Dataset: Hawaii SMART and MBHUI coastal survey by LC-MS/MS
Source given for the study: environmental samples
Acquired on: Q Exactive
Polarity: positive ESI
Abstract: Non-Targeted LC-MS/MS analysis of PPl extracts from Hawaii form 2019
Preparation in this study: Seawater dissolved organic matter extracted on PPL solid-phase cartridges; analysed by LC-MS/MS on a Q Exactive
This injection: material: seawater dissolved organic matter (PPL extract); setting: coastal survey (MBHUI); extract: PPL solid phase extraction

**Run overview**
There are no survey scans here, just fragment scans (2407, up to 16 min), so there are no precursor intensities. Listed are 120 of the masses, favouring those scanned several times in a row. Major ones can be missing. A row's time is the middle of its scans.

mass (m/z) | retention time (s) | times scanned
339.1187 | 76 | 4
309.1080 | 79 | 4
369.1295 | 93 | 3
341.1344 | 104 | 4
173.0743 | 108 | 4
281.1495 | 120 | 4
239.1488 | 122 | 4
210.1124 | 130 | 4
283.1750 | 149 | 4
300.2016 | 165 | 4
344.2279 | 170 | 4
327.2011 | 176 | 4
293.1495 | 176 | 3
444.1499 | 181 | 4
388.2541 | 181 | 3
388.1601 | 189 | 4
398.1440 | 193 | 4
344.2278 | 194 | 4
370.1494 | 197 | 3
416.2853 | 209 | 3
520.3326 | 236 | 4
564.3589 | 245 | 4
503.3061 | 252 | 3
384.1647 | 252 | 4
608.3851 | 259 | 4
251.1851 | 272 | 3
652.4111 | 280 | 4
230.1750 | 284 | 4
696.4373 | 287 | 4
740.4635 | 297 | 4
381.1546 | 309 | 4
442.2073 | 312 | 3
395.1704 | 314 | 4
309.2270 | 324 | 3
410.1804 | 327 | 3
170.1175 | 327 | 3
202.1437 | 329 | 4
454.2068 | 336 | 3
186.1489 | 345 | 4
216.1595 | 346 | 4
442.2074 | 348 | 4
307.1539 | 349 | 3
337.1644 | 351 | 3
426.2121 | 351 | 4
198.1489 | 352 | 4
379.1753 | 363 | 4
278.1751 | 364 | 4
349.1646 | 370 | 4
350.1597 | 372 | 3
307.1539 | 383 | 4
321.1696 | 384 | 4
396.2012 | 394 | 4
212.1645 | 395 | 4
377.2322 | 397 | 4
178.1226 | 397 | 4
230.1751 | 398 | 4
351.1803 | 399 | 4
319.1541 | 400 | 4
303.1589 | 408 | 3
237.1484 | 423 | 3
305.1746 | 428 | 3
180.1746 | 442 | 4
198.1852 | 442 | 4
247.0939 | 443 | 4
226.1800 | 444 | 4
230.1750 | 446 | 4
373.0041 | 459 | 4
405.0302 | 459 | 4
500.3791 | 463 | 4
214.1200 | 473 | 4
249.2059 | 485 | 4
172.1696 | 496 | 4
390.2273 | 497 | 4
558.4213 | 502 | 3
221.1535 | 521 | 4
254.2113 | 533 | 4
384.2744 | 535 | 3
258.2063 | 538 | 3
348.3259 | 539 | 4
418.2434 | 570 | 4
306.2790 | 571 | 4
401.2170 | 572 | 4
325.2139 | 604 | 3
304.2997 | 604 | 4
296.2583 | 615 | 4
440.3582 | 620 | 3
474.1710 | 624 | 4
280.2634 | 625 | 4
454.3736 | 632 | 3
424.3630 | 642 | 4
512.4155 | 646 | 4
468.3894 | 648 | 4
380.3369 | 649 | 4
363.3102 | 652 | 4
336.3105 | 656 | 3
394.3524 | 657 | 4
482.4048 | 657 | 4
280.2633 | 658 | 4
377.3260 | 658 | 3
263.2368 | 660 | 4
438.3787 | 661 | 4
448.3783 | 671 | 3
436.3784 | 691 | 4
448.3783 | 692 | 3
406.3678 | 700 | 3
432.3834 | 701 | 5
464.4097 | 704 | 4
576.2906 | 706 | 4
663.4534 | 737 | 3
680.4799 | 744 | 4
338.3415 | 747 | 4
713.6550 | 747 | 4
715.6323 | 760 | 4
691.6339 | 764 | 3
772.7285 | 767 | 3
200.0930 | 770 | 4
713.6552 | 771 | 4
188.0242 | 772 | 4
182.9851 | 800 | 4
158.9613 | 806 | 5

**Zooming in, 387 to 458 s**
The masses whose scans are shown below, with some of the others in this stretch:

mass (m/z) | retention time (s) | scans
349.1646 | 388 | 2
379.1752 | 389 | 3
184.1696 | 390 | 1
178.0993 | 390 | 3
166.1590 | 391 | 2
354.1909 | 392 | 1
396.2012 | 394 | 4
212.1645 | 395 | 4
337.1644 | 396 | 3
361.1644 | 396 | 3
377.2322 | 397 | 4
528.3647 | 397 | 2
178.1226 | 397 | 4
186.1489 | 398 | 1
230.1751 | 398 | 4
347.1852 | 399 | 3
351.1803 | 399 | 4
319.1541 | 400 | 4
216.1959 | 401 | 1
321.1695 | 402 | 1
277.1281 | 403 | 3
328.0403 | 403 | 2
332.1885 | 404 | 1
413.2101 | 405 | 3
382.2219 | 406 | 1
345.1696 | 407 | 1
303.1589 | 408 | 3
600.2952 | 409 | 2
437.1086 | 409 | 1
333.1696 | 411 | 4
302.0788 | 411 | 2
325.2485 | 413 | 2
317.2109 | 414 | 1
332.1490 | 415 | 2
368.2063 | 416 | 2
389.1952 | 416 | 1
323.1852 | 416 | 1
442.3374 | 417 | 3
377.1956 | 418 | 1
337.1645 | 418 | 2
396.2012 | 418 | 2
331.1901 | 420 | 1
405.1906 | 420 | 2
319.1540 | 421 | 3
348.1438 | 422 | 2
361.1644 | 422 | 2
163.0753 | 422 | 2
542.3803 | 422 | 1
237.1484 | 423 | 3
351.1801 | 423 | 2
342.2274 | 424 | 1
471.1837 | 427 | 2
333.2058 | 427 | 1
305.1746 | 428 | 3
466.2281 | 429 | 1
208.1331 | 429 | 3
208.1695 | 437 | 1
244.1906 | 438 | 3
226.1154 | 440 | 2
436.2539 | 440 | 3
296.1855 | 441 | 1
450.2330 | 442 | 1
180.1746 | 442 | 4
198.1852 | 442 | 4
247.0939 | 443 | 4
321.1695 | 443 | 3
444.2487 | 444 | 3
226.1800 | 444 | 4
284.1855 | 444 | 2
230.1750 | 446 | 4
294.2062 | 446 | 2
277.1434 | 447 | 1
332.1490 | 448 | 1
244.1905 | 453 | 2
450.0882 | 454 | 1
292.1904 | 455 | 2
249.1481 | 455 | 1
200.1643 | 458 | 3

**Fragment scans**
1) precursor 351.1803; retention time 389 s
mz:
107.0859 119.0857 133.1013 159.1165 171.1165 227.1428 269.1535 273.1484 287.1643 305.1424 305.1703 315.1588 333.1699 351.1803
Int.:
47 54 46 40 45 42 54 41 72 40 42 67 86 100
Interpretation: C19H27O6+; most likely C19H26O6 as [M+H]+. No structure assigned.
Peaks: 351.1803 = C19H27O6+ (precursor); 333.1699 = C19H25O5+ (loss of H2O); 287.1643 = C18H23O3+ (loss of CH2O2 + H2O); 273.1484 = C17H21O3+ (loss of C2H6O3); 269.1535 = C18H21O2+; 227.1428 = C16H19O+; 171.1165 = C13H15+; 159.1165 = C12H15+; 133.1013 = C10H13+; 119.0857 = C9H11+; 107.0859 = C8H11+

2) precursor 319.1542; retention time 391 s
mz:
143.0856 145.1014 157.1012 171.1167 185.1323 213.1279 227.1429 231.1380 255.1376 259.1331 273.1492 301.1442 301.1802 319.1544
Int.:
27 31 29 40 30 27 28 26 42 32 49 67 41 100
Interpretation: Ion formula C18H23O5+; adduct and structure open. Possibly formed in the source.
Peaks: 319.1544 = C18H23O5+ (precursor); 301.1442 = C18H21O4+ (loss of H2O); 273.1492 = C17H21O3+ (loss of CH2O2); 259.1331 = C16H19O3+ (loss of C2H4O2); 231.1380 = C15H19O2+ (loss of C3H4O3); 227.1429 = C16H19O+ (loss of C2H4O4); 213.1279 = C15H17O+; 185.1323 = C14H17+; 171.1167 = C13H15+; 157.1012 = C12H13+; 145.1014 = C11H13+; 143.0856 = C11H11+

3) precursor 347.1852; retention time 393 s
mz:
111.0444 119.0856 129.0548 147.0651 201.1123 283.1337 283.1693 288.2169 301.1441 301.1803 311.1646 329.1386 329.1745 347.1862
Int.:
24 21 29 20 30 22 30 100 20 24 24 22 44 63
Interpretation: Ion formula C20H27O5+; adduct and structure open.
Peaks: 347.1862 = C20H27O5+ (precursor); 311.1646 = C20H23O3+ (loss of 2 H2O); 301.1803 = C19H25O3+ (loss of CH2O2); 301.1441 = C18H21O4+ (loss of C2H6O); 283.1693 = C19H23O2+ (loss of CH2O2 + H2O); 283.1337 = C18H19O3+; 201.1123 = C10H17O4+; 147.0651 = C6H11O4+; 129.0548 = C6H9O3+; 119.0856 = C9H11+; 111.0444 = C6H7O2+

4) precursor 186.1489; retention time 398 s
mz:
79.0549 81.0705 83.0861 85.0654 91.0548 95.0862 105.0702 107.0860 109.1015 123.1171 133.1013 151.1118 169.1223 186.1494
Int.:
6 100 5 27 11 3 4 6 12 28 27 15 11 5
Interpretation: Ion formula C10H20NO2+; adduct and structure open.
Peaks: 186.1494 = C10H20NO2+ (precursor); 169.1223 = C10H17O2+ (loss of NH3); 151.1118 = C10H15O+ (loss of H2O + NH3); 133.1013 = C10H13+ (loss of 2 H2O + NH3); 123.1171 = C9H15+ (loss of CH5NO2); 109.1015 = C8H13+ (loss of C2H7NO2); 107.0860 = C8H11+; 105.0702 = C8H9+; 91.0548 = C7H7+; 85.0654 = C5H9O+; 83.0861 = C6H11+; 81.0705 = C6H9+; 79.0549 = C6H7+

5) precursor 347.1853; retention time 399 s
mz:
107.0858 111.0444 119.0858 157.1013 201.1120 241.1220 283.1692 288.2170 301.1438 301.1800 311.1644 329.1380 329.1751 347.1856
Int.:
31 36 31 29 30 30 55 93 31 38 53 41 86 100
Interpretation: Ion formula C20H27O5+; adduct and structure open.
Peaks: 347.1856 = C20H27O5+ (precursor); 329.1751 = C20H25O4+ (loss of H2O); 311.1644 = C20H23O3+ (loss of 2 H2O); 301.1800 = C19H25O3+ (loss of CH2O2); 301.1438 = C18H21O4+ (loss of C2H6O); 283.1692 = C19H23O2+ (loss of CH2O2 + H2O); 201.1120 = C10H17O4+; 157.1013 = C12H13+; 119.0858 = C9H11+; 111.0444 = C6H7O2+; 107.0858 = C8H11+

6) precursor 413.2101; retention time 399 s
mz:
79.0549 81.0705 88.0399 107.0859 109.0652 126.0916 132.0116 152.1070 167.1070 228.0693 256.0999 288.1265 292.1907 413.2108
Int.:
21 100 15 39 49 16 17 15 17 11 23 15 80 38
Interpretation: Low-mass fragments fit 152.1070 C9H14NO+, 126.0916 C7H12NO+, 109.0652 C7H9O+, 107.0859 C8H11+, 88.0399 C3H6NO2+, 81.0705 C6H9+, 79.0549 C6H7+. Formula candidates: C20H33N2O5S+, score 0.35. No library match.

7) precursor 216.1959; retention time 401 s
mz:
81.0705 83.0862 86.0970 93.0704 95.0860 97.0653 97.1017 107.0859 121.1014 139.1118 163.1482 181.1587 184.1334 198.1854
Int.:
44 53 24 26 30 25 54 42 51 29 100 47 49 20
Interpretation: Ion formula C12H26NO2+; adduct and structure open.
Peaks: 198.1854 = C12H24NO+ (loss of H2O); 181.1587 = C12H21O+ (loss of H2O + NH3); 163.1482 = C12H19+ (loss of 2 H2O + NH3); 139.1118 = C9H15O+; 121.1014 = C9H13+; 107.0859 = C8H11+; 97.1017 = C7H13+; 97.0653 = C6H9O+; 95.0860 = C7H11+; 93.0704 = C7H9+; 86.0970 = C5H12N+; 83.0862 = C6H11+; 81.0705 = C6H9+

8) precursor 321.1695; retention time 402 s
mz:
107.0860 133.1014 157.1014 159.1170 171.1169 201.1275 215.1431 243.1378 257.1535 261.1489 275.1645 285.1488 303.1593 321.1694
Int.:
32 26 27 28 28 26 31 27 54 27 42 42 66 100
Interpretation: C18H25O5+; most likely C18H24O5 as [M+H]+. No structure assigned.
Peaks: 321.1694 = C18H25O5+ (precursor); 303.1593 = C18H23O4+ (loss of H2O); 285.1488 = C18H21O3+ (loss of 2 H2O); 275.1645 = C17H23O3+ (loss of CH2O2); 261.1489 = C16H21O3+ (loss of C2H4O2); 257.1535 = C17H21O2+ (loss of CH2O2 + H2O); 243.1378 = C16H19O2+ (loss of C2H6O3); 215.1431 = C15H19O+; 201.1275 = C14H17O+; 171.1169 = C13H15+; 159.1170 = C12H15+; 157.1014 = C12H13+; 133.1014 = C10H13+; 107.0860 = C8H11+

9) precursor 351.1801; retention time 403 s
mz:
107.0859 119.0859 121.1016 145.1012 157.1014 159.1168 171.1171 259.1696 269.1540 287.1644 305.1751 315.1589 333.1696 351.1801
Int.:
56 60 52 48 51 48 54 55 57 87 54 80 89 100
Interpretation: C19H27O6+; most likely C19H26O6 as [M+H]+. No structure assigned.
Peaks: 351.1801 = C19H27O6+ (precursor); 305.1751 = C18H25O4+ (loss of CH2O2); 287.1644 = C18H23O3+ (loss of CH2O2 + H2O); 269.1540 = C18H21O2+; 259.1696 = C17H23O2+ (loss of C2H4O4); 171.1171 = C13H15+; 159.1168 = C12H15+; 157.1014 = C12H13+; 145.1012 = C11H13+; 121.1016 = C9H13+; 119.0859 = C9H11+; 107.0859 = C8H11+

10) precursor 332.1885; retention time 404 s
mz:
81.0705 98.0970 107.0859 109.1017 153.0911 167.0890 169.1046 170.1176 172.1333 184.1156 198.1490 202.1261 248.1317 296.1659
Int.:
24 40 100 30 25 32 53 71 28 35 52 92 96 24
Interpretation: Ion formula probably C16H30NO4S+.
Peaks: 248.1317 = C11H22NO3S+ (loss of C5H8O); 202.1261 = C10H20NOS+; 198.1490 = C11H20NO2+; 184.1156 = C10H18NS+; 172.1333 = C9H18NO2+; 170.1176 = C9H16NO2+; 169.1046 = C10H17S+; 167.0890 = C10H15S+; 153.0911 = C9H13O2+; 109.1017 = C8H13+; 107.0859 = C8H11+; 98.0970 = C6H12N+; 81.0705 = C6H9+

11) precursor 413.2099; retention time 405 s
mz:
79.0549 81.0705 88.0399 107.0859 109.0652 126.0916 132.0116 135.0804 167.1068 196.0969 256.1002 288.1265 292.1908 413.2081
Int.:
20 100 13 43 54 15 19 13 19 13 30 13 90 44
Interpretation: Low-mass fragments fit 135.0804 C9H11O+, 126.0916 C7H12NO+, 109.0652 C7H9O+, 107.0859 C8H11+, 88.0399 C3H6NO2+, 81.0705 C6H9+, 79.0549 C6H7+. Formula candidates: C20H33N2O5S+, score 0.25. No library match.

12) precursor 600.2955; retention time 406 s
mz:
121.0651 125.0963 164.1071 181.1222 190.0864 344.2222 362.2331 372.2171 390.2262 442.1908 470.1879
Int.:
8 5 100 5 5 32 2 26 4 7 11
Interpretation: Ion formula probably C28H46N3O9S+.
Peaks: 470.1879 = C25H30N2O5S+•; 442.1908 = C21H32NO7S+; 344.2222 = C21H30NO3+; 190.0864 = C11H12NO2+; 181.1222 = C11H17O2+; 164.1071 = C10H14NO+; 125.0963 = C8H13O+; 121.0651 = C8H9O+

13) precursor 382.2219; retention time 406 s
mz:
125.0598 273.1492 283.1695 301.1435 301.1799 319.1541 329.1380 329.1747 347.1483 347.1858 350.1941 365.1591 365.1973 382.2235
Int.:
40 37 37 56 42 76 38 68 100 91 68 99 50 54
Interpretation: C20H32NO6+; most likely C20H28O6 as [M+NH4]+. No structure assigned.
Peaks: 382.2235 = C20H32NO6+ (precursor); 365.1973 = C20H29O6+ (loss of NH3); 347.1858 = C20H27O5+ (loss of H2O + NH3); 319.1541 = C18H23O5+; 301.1799 = C19H25O3+; 301.1435 = C18H21O4+; 283.1695 = C19H23O2+; 273.1492 = C17H21O3+; 125.0598 = C7H9O2+

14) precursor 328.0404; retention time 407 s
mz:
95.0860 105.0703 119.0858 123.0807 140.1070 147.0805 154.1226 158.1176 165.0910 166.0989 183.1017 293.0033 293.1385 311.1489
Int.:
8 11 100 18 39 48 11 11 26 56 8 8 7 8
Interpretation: Low-mass fragments fit 123.0807 C8H11O+, 119.0858 C9H11+, 105.0703 C8H9+, 95.0860 C7H11+. Formula candidates: C14H15ClNO4S+, score 0.13. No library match.

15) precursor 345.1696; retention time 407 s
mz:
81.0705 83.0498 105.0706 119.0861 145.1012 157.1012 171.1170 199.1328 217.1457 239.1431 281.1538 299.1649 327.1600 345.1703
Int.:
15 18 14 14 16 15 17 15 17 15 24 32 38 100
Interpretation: Ion formula C20H25O5+; adduct and structure open.
Peaks: 345.1703 = C20H25O5+ (precursor); 327.1600 = C20H23O4+ (loss of H2O); 299.1649 = C19H23O3+ (loss of CH2O2); 281.1538 = C19H21O2+ (loss of CH2O2 + H2O); 239.1431 = C17H19O+; 199.1328 = C11H19O3+; 171.1170 = C13H15+; 157.1012 = C12H13+; 145.1012 = C11H13+; 119.0861 = C9H11+; 105.0706 = C8H9+; 83.0498 = C5H7O+; 81.0705 = C6H9+

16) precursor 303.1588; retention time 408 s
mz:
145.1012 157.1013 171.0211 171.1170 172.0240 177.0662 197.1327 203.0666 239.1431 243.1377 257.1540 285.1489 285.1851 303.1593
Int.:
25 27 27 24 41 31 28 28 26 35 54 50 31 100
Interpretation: Ion formula C18H23O4+; adduct and structure open.
Peaks: 303.1593 = C18H23O4+ (precursor); 285.1489 = C18H21O3+ (loss of H2O); 257.1540 = C17H21O2+ (loss of CH2O2); 239.1431 = C17H19O+ (loss of CH2O2 + H2O); 197.1327 = C15H17+; 171.1170 = C13H15+; 157.1013 = C12H13+; 145.1012 = C11H13+

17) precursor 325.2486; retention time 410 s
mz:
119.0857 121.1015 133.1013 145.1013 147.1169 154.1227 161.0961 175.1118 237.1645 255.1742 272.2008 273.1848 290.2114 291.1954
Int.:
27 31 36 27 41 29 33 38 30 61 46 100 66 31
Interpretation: Ion formula probably C18H33N2O3+. This spectrum alone may not be enough to confirm it.
Peaks: 290.2114 = C18H28NO2+ (loss of H2O + NH3); 272.2008 = C18H26NO+ (loss of 2 H2O + NH3); 175.1118 = C12H15O+; 161.0961 = C11H13O+; 154.1227 = C9H16NO+; 147.1169 = C11H15+; 145.1013 = C11H13+; 133.1013 = C10H13+; 121.1015 = C9H13+; 119.0857 = C9H11+

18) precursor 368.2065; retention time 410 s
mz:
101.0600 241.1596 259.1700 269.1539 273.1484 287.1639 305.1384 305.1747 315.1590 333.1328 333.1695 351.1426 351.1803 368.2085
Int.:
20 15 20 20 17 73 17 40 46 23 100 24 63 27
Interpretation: C19H30NO6+; most likely C19H26O6 as [M+NH4]+. No structure assigned.
Peaks: 368.2085 = C19H30NO6+ (precursor); 351.1803 = C19H27O6+ (loss of NH3); 305.1384 = C17H21O5+; 273.1484 = C17H21O3+; 269.1539 = C18H21O2+; 259.1700 = C17H23O2+; 241.1596 = C17H21O+; 101.0600 = C5H9O2+

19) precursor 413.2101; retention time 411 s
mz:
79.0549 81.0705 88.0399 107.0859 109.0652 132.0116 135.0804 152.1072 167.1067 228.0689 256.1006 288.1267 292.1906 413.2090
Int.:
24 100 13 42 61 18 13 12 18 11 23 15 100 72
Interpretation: Low-mass fragments fit 152.1072 C9H14NO+, 109.0652 C7H9O+, 107.0859 C8H11+, 88.0399 C3H6NO2+, 81.0705 C6H9+, 79.0549 C6H7+. Formula: undetermined. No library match.

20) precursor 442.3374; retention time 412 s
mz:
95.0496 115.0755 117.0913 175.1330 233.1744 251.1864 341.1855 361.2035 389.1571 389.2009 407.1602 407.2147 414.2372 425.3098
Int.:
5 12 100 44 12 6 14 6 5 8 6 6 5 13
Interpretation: Likely PPG (7), CC(O)COC(C)COC(C)COC(C)COC(C)COC(C)COC(C)CO (C21H44O8, [M+NH4]+). Likely class: Organooxygen compounds.
Peaks: 251.1864 = C12H27O5+; 175.1330 = C9H19O3+; 117.0913 = C6H13O2+; 115.0755 = C6H11O2+; 95.0496 = C6H7O+
Chance of each structure for C21H44O8 [M+NH4]+: PPG (7), CC(O)COC(C)COC(C)COC(C)COC(C)COC(C)COC(C)CO: 71%; CC(O)COCC(C)OCC(C)OCC(C)OCC(C)OCC(C)OCC(C)O: 4%; not listed: 25%

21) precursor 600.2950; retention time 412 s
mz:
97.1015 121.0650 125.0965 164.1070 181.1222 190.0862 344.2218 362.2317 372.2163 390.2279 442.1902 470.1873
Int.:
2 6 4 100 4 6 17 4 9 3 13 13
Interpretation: Ion formula probably C28H46N3O9S+.
Peaks: 470.1873 = C25H30N2O5S+•; 442.1902 = C21H32NO7S+; 372.2163 = C14H34N3O6S+; 190.0862 = C11H12NO2+; 181.1222 = C11H17O2+; 164.1070 = C10H14NO+; 121.0650 = C8H9O+

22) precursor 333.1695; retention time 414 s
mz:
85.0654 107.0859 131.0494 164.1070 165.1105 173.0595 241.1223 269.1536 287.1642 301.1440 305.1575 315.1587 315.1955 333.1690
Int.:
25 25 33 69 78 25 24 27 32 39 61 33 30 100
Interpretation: Ion formula C19H25O5+; adduct and structure open.
Peaks: 333.1690 = C19H25O5+ (precursor); 301.1440 = C18H21O4+ (loss of CH4O); 287.1642 = C18H23O3+ (loss of CH2O2); 269.1536 = C18H21O2+ (loss of CH2O2 + H2O); 241.1223 = C16H17O2+ (loss of C3H8O3); 173.0595 = C11H9O2+; 131.0494 = C9H7O+; 107.0859 = C8H11+; 85.0654 = C5H9O+

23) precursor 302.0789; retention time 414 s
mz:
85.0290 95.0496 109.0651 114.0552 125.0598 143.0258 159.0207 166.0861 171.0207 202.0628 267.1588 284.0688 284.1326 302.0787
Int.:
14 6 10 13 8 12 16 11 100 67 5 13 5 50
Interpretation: Ion formula probably C13H17ClNO5+.
Peaks: 302.0787 = C13H17ClNO5+ (precursor); 284.0688 = C13H15ClNO4+ (loss of H2O); 202.0628 = C9H13ClNO2+; 171.0207 = C8H8ClO2+; 166.0861 = C9H12NO2+; 159.0207 = C7H8ClO2+; 143.0258 = C7H8ClO+; 125.0598 = C7H9O2+; 114.0552 = C5H8NO2+; 109.0651 = C7H9O+; 95.0496 = C6H7O+; 85.0290 = C4H5O2+

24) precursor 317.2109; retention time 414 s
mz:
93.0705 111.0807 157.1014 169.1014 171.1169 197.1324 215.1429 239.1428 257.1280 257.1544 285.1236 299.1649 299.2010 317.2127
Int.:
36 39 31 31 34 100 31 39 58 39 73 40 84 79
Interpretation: Ion formula C20H29O3+; adduct and structure open.
Peaks: 317.2127 = C20H29O3+ (precursor); 299.2010 = C20H27O2+ (loss of H2O); 257.1544 = C17H21O2+ (loss of C3H8O); 239.1428 = C17H19O+; 215.1429 = C15H19O+; 197.1324 = C15H17+; 171.1169 = C13H15+; 169.1014 = C13H13+; 157.1014 = C12H13+; 111.0807 = C7H11O+; 93.0705 = C7H9+

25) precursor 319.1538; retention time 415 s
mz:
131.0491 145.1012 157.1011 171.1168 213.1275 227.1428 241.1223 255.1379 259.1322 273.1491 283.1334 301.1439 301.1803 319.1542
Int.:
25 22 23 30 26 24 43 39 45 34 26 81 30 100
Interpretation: Ion formula C18H23O5+; adduct and structure open.
Peaks: 319.1542 = C18H23O5+ (precursor); 301.1439 = C18H21O4+ (loss of H2O); 283.1334 = C18H19O3+ (loss of 2 H2O); 273.1491 = C17H21O3+ (loss of CH2O2); 255.1379 = C17H19O2+ (loss of CH2O2 + H2O); 241.1223 = C16H17O2+ (loss of C2H6O3); 227.1428 = C16H19O+ (loss of C2H4O4); 213.1275 = C15H17O+; 171.1168 = C13H15+; 157.1011 = C12H13+; 145.1012 = C11H13+; 131.0491 = C9H7O+
Chance of each structure for C18H22O5 [M+H]+: Laurycolactone A, CC1=CC(=O)C2(C)C1CC(=O)C1(C)C3C(=O)OC(C3C)C(O)C21: 14%; not listed: 86%

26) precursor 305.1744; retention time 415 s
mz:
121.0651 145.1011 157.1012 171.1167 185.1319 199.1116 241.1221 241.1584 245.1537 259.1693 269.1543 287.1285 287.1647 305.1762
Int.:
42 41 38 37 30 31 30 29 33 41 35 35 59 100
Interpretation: Ion formula C18H25O4+; adduct and structure open.
Peaks: 305.1762 = C18H25O4+ (precursor); 287.1647 = C18H23O3+ (loss of H2O); 269.1543 = C18H21O2+ (loss of 2 H2O); 259.1693 = C17H23O2+ (loss of CH2O2); 245.1537 = C16H21O2+ (loss of C2H4O2); 241.1584 = C17H21O+ (loss of CH2O2 + H2O); 241.1221 = C16H17O2+; 199.1116 = C14H15O+; 171.1167 = C13H15+; 157.1012 = C12H13+; 145.1011 = C11H13+; 121.0651 = C8H9O+

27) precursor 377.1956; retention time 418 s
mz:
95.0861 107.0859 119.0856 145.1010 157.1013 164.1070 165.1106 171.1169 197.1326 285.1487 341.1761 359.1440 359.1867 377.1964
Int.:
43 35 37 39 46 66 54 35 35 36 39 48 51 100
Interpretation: C21H29O6+; most likely C21H28O6 as [M+H]+. No structure assigned.
Peaks: 377.1964 = C21H29O6+ (precursor); 359.1867 = C21H27O5+ (loss of H2O); 341.1761 = C21H25O4+ (loss of 2 H2O); 285.1487 = C18H21O3+ (loss of C3H8O3); 197.1326 = C15H17+; 171.1169 = C13H15+; 157.1013 = C12H13+; 145.1010 = C11H13+; 119.0856 = C9H11+; 107.0859 = C8H11+; 95.0861 = C7H11+

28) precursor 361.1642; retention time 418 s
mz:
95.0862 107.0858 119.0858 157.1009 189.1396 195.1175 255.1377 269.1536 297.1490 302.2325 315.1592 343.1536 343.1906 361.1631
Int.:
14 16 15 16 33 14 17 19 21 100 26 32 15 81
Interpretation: Losses from the precursor: CH2O2 to 315.1592, CH2O2 + H2O to 297.1490. Low-mass fragments fit 119.0858 C9H11+, 107.0858 C8H11+, 95.0862 C7H11+. Formula: undetermined. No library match.

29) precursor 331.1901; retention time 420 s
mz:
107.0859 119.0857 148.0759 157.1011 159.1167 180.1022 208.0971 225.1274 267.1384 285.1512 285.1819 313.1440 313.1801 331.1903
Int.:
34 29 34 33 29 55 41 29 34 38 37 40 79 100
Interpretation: C20H27O4+; most likely C20H26O4 as [M+H]+. No structure assigned.
Peaks: 331.1903 = C20H27O4+ (precursor); 313.1801 = C20H25O3+ (loss of H2O); 267.1384 = C18H19O2+; 225.1274 = C16H17O+; 159.1167 = C12H15+; 157.1011 = C12H13+; 119.0857 = C9H11+; 107.0859 = C8H11+

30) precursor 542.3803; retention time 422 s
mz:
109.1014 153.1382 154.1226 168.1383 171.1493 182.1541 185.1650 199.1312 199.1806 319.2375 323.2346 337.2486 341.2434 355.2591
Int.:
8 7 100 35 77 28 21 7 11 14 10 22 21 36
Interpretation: C28H52N3O7+; most likely C28H51N3O7 as [M+H]+. No structure assigned.
Peaks: 323.2346 = C18H31N2O3+; 199.1806 = C11H23N2O+; 185.1650 = C10H21N2O+; 182.1541 = C11H20NO+; 171.1493 = C9H19N2O+; 168.1383 = C10H18NO+; 154.1226 = C9H16NO+; 153.1382 = C9H17N2+; 109.1014 = C8H13+

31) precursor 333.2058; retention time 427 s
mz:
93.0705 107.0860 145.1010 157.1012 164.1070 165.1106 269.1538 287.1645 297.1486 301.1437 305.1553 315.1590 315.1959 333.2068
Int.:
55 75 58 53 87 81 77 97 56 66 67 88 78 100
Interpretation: C20H29O4+; most likely C20H28O4 as [M+H]+. No structure assigned.
Peaks: 333.2068 = C20H29O4+ (precursor); 315.1959 = C20H27O3+ (loss of H2O); 287.1645 = C18H23O3+ (loss of C2H6O); 269.1538 = C18H21O2+; 157.1012 = C12H13+; 145.1010 = C11H13+; 107.0860 = C8H11+; 93.0705 = C7H9+

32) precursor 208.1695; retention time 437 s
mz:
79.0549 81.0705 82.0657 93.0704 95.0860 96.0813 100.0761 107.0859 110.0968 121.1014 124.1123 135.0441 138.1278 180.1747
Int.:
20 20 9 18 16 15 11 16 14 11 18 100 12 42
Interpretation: Ion formula C13H22NO+; adduct and structure open.
Peaks: 180.1747 = C12H22N+ (loss of CO); 138.1278 = C9H16N+ (loss of C4H6O); 124.1123 = C8H14N+ (loss of C5H8O); 121.1014 = C9H13+ (loss of C4H9NO); 110.0968 = C7H12N+ (loss of C6H10O); 107.0859 = C8H11+; 100.0761 = C5H10NO+; 96.0813 = C6H10N+; 95.0860 = C7H11+; 93.0704 = C7H9+; 82.0657 = C5H8N+; 81.0705 = C6H9+; 79.0549 = C6H7+
Chance of each structure for C13H23NO2 [M+H-H2O]+: 12-cyanododecanoic acid, N#CCCCCCCCCCCCC(=O)O: 22%; not listed: 78%

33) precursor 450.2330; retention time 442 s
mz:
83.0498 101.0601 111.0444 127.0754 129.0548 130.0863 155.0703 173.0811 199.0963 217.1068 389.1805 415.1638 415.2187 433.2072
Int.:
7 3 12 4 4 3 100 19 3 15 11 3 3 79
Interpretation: [M+NH4]+ of C20H32O10; a weak lead is 1,4,7,14,17,20-hexaoxacyclohexacosane-8,13,21,26-tetrone, O=C1CCCCC(=O)OCCOCCOC(=O)CCCCC(=O)OCCOCCO1 or something close to it. Likely class: Carboxylic acids and derivatives.
Peaks: 433.2072 = C20H33O10+ (loss of NH3); 217.1068 = C10H17O5+; 173.0811 = C8H13O4+; 155.0703 = C8H11O3+; 127.0754 = C7H11O2+; 111.0444 = C6H7O2+; 83.0498 = C5H7O+
Chance of each structure for C20H32O10 [M+NH4]+: 1,4,7,14,17,20-hexaoxacyclohexacosane-8,13,21,26-tetrone, O=C1CCCCC(=O)OCCOCCOC(=O)CCCCC(=O)OCCOCCO1: 33%; not listed: 67%

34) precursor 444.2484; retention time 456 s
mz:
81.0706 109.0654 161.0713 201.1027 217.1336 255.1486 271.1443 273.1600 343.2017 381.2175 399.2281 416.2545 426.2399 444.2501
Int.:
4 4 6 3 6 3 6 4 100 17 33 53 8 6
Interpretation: Ion formula probably C24H34N3O5+.
Peaks: 444.2501 = C24H34N3O5+ (precursor); 426.2399 = C24H32N3O4+ (loss of H2O); 416.2545 = C23H34N3O4+ (loss of CO); 399.2281 = C23H31N2O4+ (loss of CH3NO); 381.2175 = C23H29N2O3+ (loss of CH5NO2); 343.2017 = C20H27N2O3+; 273.1600 = C16H21N2O2+; 271.1443 = C16H19N2O2+; 217.1336 = C13H17N2O+; 161.0713 = C9H9N2O+

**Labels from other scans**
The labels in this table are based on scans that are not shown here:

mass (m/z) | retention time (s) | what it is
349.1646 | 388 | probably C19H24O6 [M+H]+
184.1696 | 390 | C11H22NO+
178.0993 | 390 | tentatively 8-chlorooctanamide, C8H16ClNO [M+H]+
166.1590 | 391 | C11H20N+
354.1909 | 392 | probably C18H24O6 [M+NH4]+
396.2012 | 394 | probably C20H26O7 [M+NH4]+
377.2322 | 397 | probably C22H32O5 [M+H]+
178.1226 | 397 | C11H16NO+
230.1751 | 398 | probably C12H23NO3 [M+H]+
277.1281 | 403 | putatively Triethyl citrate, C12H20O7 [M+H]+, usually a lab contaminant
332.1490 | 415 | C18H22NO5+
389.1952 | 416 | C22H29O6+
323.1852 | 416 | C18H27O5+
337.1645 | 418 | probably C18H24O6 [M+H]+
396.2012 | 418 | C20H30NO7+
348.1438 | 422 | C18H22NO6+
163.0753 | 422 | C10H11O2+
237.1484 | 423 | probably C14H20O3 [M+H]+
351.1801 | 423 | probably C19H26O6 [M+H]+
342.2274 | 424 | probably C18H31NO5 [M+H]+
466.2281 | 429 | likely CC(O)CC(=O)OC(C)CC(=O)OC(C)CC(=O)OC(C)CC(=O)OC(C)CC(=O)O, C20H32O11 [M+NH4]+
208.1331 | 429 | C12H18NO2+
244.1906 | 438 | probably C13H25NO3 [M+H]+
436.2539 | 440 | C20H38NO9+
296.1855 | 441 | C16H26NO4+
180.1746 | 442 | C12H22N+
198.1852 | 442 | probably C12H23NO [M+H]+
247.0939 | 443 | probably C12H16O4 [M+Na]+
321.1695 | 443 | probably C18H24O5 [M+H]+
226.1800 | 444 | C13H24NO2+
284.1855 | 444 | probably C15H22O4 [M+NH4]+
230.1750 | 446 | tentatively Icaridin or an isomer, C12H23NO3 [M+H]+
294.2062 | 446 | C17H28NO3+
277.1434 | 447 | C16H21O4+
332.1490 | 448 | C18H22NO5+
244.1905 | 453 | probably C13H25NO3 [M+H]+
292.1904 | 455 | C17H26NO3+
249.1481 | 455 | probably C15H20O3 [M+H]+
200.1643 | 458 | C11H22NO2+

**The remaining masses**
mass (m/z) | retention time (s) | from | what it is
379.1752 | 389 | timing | probably [M+H]+ of the molecule that gives 396.2012 (C20H26O7)
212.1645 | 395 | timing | probably [M+H-H2O]+ of the molecule that gives 230.1751 (C12H23NO3)
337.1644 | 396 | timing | probably [M+H]+ of the molecule that gives 354.1909 (C18H24O6)
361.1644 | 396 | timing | probably [M+H-H2O]+ of the molecule that gives 396.2012 (C20H26O7)
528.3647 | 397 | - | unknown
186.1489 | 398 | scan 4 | C10H20NO2+
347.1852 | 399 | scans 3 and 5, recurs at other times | C20H27O5+ (perhaps background, or a peak's tail)
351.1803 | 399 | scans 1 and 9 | probably C19H26O6 [M+H]+
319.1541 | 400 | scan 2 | C18H23O5+
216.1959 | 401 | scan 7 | C12H26NO2+
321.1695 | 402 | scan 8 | probably C18H24O5 [M+H]+
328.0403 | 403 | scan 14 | unknown
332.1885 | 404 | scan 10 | tentatively C16H30NO4S+
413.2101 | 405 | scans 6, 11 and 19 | unknown
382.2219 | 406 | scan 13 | probably C20H28O6 [M+NH4]+
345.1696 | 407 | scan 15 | C20H25O5+
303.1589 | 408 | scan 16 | C18H23O4+
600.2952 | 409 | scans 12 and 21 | tentatively C28H46N3O9S+
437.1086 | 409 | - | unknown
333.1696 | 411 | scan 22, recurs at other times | C19H25O5+ (perhaps background, or a peak's tail)
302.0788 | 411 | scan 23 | tentatively C13H17ClNO5+
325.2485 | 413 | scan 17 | tentatively C18H33N2O3+
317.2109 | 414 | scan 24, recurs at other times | C20H29O3+ (perhaps background, or a peak's tail)
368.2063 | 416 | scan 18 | probably C19H26O6 [M+NH4]+
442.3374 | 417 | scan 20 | likely PPG (7), C21H44O8 [M+NH4]+, usually a lab contaminant
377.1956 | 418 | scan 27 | probably C21H28O6 [M+H]+
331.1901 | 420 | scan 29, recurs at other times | probably C20H26O4 [M+H]+ (perhaps background, or a peak's tail)
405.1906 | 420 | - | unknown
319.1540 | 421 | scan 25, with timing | probably [M+H-H2O]+ of the molecule that gives 337.1645 (C18H24O6)
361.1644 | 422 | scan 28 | unknown
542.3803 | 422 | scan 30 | probably C28H51N3O7 [M+H]+
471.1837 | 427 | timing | probably [M+Na]+ of the molecule that gives 466.2281 (C20H32O11)
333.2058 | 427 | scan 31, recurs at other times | probably C20H28O4 [M+H]+ (perhaps background, or a peak's tail)
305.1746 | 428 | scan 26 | C18H25O4+
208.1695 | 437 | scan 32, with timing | probably [M+H-2H2O]+ of the molecule that gives 244.1906 (C13H25NO3)
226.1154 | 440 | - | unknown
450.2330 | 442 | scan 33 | tentatively 1,4,7,14,17,20-hexaoxacyclohexacosane-8,13,21,26-tetrone or an isomer, C20H32O10 [M+NH4]+, usually a lab contaminant
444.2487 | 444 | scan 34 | tentatively C24H34N3O5+
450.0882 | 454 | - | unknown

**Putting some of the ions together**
- At 392 s, 2 masses probably come from one molecule, C18H24O6: 354.1909 [M+NH4]+ and 337.1644 [M+H]+.
- At 394 s, 3 masses probably come from one molecule, C20H26O7: 396.2012 [M+NH4]+, 379.1752 [M+H]+ and 361.1644 [M+H-H2O]+.
- At 398 s, 2 masses probably come from one molecule, C12H23NO3: 230.1751 [M+H]+ and 212.1645 [M+H-H2O]+.
- At 418 s, 2 masses probably come from one molecule, C18H24O6: 337.1645 [M+H]+ and 319.1540 [M+H-H2O]+.
- At 429 s, 2 masses probably come from one molecule, likely CC(O)CC(=O)OC(C)CC(=O)OC(C)CC(=O)OC(C)CC(=O)OC(C)CC(=O)O (C20H32O11): 466.2281 [M+NH4]+ and 471.1837 [M+Na]+.
- At 438 s, 2 masses probably come from one molecule, C13H25NO3: 244.1906 [M+H]+ and 208.1695 [M+H-2H2O]+.